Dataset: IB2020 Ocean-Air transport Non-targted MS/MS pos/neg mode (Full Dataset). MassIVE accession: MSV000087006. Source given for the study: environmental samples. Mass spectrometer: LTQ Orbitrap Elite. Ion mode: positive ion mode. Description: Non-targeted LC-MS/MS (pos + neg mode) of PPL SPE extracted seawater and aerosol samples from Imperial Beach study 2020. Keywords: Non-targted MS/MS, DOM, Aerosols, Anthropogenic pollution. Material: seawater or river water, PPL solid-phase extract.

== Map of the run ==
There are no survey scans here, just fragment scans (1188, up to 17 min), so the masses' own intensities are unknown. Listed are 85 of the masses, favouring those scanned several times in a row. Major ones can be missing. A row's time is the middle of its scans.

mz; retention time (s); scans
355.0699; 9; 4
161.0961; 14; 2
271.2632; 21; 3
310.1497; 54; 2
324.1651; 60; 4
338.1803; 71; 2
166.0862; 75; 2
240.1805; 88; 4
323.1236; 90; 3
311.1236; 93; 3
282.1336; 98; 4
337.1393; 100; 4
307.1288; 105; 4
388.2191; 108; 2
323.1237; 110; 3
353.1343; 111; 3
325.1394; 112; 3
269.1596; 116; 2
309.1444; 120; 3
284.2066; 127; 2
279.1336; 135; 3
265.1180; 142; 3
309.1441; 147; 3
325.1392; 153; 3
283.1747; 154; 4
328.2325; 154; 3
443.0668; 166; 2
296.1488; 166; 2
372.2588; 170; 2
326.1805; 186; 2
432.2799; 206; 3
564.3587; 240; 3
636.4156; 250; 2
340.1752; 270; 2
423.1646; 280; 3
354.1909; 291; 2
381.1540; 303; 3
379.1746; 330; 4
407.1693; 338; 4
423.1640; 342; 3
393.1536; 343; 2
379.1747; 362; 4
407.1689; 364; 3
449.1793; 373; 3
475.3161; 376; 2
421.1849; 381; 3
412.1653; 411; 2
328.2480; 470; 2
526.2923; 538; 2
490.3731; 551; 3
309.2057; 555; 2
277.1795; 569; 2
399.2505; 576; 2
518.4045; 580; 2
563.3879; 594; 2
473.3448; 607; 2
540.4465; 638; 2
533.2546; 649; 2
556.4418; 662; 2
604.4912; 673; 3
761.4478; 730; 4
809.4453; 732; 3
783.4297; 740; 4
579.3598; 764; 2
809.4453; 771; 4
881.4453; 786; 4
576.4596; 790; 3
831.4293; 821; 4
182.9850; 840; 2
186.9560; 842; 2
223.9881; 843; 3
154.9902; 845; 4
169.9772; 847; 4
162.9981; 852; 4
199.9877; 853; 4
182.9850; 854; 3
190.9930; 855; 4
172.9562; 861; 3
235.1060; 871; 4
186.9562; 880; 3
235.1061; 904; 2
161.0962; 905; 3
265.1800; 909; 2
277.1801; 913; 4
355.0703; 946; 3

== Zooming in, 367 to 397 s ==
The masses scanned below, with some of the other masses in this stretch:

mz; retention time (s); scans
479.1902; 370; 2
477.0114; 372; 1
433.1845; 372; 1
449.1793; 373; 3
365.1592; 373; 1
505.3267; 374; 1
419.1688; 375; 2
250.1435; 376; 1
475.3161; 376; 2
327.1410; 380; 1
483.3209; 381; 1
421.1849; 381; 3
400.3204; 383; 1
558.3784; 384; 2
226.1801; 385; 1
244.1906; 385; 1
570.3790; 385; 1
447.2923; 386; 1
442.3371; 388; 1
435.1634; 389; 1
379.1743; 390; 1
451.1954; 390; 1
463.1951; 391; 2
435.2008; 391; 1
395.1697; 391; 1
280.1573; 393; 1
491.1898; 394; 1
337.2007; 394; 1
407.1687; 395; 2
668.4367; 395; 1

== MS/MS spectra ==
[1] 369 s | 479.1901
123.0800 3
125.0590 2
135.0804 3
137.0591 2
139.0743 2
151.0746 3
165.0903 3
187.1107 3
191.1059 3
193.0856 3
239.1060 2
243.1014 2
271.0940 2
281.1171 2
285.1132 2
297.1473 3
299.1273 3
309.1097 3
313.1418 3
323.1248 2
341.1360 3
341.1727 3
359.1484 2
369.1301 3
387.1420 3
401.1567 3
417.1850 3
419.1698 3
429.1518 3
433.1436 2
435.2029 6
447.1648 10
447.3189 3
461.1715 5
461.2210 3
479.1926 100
By mass alone: 165.0903 C10H13O2+, 137.0591 C8H9O2+, 135.0804 C9H11O+, 125.0590 C7H9O2+, 123.0800 C8H11O+. No formula scored well. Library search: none.

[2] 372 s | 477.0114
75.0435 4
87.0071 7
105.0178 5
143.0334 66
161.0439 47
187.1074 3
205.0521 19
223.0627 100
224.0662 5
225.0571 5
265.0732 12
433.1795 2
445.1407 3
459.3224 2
By mass alone: 161.0439 C6H9O5+, 143.0334 C6H7O4+, 87.0071 C3H3O3+. No formula scored well. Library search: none.

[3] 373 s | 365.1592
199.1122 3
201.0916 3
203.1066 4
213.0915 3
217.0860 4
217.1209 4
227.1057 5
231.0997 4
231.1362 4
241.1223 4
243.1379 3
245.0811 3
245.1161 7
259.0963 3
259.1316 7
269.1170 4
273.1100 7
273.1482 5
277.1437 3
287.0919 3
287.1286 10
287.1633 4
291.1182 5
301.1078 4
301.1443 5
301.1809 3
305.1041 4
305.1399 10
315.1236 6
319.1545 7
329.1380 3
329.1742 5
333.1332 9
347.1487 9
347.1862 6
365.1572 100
Precursor loses 2 H2O to 329.1380, C6H10O5 to 203.1066. Fragment formulas: 273.1482 C17H21O3+, 273.1100 C16H17O4+, 259.1316 C16H19O3+, 245.1161 C15H17O3+, 231.0997 C14H15O3+, 227.1057 C15H15O2+. C19H25O7+; most likely C19H24O7 as [M+H]+. No structure assigned.

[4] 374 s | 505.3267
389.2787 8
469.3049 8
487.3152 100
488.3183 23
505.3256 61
Assigned product ions: 487.3152 C28H43N2O5+, 469.3049 C28H41N2O4+, 389.2787 C23H37N2O3+. Ion formula C28H45N2O6+; adduct and structure open. Estimated probability 0.95.

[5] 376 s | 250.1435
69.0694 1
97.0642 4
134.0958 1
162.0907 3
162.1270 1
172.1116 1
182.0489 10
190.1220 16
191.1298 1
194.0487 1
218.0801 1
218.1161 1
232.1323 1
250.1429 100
Fragment formulas: 190.1220 C12H16NO+, 97.0642 C6H9O+. Ion formula C14H20NO3+; adduct and structure open. Estimated probability 1.00.

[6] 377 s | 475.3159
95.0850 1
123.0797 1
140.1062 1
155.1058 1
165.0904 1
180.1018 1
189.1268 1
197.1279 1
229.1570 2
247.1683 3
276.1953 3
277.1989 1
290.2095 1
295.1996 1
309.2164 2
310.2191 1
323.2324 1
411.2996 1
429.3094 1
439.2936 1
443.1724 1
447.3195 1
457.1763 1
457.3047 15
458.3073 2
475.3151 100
Assigned product ions: 457.3047 C27H41N2O4+, 276.1953 C17H26NO2+. Ion formula C27H43N2O5+; adduct and structure open. Estimated probability 0.99.

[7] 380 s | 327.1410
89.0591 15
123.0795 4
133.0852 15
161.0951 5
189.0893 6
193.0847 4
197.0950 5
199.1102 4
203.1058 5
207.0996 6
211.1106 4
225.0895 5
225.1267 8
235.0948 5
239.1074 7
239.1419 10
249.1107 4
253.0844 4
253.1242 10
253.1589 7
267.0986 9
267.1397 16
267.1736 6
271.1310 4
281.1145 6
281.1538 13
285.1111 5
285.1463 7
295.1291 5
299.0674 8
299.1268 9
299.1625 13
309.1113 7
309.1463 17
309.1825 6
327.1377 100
By mass alone: 133.0852 C6H13O3+, 123.0795 C8H11O+, 89.0591 C4H9O2+. Often a marker: 133.0852 (polyethylene glycol unit), 89.0591 (polyethylene glycol unit); isomers are possible. No formula scored well. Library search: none.

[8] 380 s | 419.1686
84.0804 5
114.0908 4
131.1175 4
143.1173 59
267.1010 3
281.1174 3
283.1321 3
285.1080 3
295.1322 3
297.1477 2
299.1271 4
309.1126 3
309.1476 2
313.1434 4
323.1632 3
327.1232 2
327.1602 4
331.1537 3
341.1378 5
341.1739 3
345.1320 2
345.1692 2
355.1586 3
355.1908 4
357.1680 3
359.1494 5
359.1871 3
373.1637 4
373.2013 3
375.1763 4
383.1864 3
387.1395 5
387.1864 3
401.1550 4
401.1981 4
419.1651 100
Ion C24H21F2N4O+; neutral C24H20F2N4O, RDBE 16; structure open.

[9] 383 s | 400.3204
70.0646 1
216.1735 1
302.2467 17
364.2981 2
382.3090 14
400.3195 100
Fragments: 382.3090 C26H40NO+, 364.2981 C26H38N+, 302.2467 C20H32NO+, 70.0646 C4H8N+. Ion formula C26H42NO2+; adduct and structure open. Estimated probability 0.99.

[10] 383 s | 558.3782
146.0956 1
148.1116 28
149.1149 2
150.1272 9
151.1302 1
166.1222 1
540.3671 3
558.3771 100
Ion formula probably C33H52NO6+. This ion alone may not settle the call. Estimated probability 0.56.

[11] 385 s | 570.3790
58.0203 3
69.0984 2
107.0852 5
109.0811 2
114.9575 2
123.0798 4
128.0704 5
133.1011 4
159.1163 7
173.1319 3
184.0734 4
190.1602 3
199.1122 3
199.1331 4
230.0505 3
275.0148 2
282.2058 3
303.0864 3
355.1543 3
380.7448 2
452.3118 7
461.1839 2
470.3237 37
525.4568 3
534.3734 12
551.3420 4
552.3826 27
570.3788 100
Ion formula probably C34H52NO6+. This scan alone may not settle the call. Estimated probability 0.77.

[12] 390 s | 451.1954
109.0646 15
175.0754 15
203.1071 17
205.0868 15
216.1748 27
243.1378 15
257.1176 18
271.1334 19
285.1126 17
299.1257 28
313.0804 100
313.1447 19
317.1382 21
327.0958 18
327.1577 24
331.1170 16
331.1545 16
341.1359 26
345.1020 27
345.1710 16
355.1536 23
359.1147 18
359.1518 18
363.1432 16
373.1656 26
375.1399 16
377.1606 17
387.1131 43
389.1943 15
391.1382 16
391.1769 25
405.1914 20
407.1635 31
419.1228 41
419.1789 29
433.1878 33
By mass alone: 109.0646 C7H9O+. No formula scored well. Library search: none.

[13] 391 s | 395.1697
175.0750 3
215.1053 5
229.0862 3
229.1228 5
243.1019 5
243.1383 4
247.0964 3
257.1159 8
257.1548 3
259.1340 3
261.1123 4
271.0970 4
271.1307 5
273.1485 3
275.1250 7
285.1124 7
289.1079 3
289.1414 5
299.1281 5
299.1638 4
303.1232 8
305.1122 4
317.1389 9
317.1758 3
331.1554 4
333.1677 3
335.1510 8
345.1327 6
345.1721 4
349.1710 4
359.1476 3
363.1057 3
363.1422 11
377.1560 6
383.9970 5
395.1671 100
Precursor loses CH4O to 363.1422, 2 H2O to 359.1476, C6H12O6 to 215.1053. Ion formula probably C20H27O8+. This ion alone may not settle the call.

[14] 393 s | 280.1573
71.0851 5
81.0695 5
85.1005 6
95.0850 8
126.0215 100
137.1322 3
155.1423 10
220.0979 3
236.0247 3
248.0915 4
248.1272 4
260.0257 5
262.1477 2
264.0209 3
Fragments: 155.1423 C10H19O+, 126.0215 C2H8NO3S+, 95.0850 C7H11+, 85.1005 C6H13+. C12H26NO4S+; most likely C12H25NO4S as [M+H]+. No structure assigned. Estimated probability 0.96. Likely class: Fatty Acyls.

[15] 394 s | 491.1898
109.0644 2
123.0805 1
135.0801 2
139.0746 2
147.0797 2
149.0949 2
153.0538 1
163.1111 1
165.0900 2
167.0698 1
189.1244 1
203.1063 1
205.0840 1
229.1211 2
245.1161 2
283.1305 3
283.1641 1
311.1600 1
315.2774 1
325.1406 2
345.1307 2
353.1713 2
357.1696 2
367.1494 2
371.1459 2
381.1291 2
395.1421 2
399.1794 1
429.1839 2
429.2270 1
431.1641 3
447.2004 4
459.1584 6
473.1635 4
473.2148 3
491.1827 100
Precursor loses C6H10O4 to 345.1307. By mass alone: 163.1111 C11H15O+, 153.0538 C8H9O3+, 135.0801 C9H11O+, 123.0805 C8H11O+, 109.0644 C7H9O+. No formula scored well. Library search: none.

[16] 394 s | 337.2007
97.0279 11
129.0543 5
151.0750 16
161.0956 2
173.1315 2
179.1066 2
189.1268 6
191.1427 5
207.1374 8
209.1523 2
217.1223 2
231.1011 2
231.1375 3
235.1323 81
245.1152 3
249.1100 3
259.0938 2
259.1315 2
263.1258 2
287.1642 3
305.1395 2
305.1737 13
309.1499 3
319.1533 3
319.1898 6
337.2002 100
Ion formula C19H29O5+; adduct and structure open. Estimated probability 1.00.

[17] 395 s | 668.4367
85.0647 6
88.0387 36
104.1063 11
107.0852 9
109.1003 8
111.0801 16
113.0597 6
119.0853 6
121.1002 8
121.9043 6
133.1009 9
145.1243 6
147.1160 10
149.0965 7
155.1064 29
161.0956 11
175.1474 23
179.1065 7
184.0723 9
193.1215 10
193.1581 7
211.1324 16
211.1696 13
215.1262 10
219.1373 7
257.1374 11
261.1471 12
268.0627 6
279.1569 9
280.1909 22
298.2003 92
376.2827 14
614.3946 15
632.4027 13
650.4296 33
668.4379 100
Ion formula C36H62NO10+; adduct and structure open. Estimated probability 0.93.

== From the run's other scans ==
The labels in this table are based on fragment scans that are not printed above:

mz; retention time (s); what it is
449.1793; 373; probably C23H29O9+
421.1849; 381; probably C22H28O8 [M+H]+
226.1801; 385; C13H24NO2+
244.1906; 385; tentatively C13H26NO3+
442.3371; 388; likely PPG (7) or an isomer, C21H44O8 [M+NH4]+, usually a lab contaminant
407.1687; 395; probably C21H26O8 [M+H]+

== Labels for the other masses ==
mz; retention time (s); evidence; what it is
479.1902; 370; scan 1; not assigned
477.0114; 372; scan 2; not assigned
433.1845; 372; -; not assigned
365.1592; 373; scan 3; probably C19H24O7 [M+H]+
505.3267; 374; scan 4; C28H45N2O6+
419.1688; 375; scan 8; C24H21F2N4O+
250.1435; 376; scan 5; C14H20NO3+
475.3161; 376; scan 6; C27H43N2O5+
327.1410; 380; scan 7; not assigned
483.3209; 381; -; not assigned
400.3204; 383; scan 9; C26H42NO2+
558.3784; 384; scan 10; tentatively C33H52NO6+
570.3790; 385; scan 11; tentatively C34H52NO6+
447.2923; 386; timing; probably [M+Na]+ of the molecule that gives 442.3371 (likely PPG (7) or an isomer), usually a lab contaminant
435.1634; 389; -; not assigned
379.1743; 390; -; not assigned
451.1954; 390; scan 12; not assigned
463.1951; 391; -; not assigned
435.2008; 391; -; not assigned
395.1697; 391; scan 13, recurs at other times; tentatively C20H27O8+ (perhaps background, or a peak's tail)
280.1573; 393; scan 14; probably C12H25NO4S [M+H]+
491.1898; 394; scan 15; not assigned
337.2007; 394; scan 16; C19H29O5+
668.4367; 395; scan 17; C36H62NO10+

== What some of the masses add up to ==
- At 388 s, 2 masses probably come from one molecule, likely PPG (7) or an isomer (C21H44O8), usually a lab contaminant: 442.3371 [M+NH4]+ and 447.2923 [M+Na]+.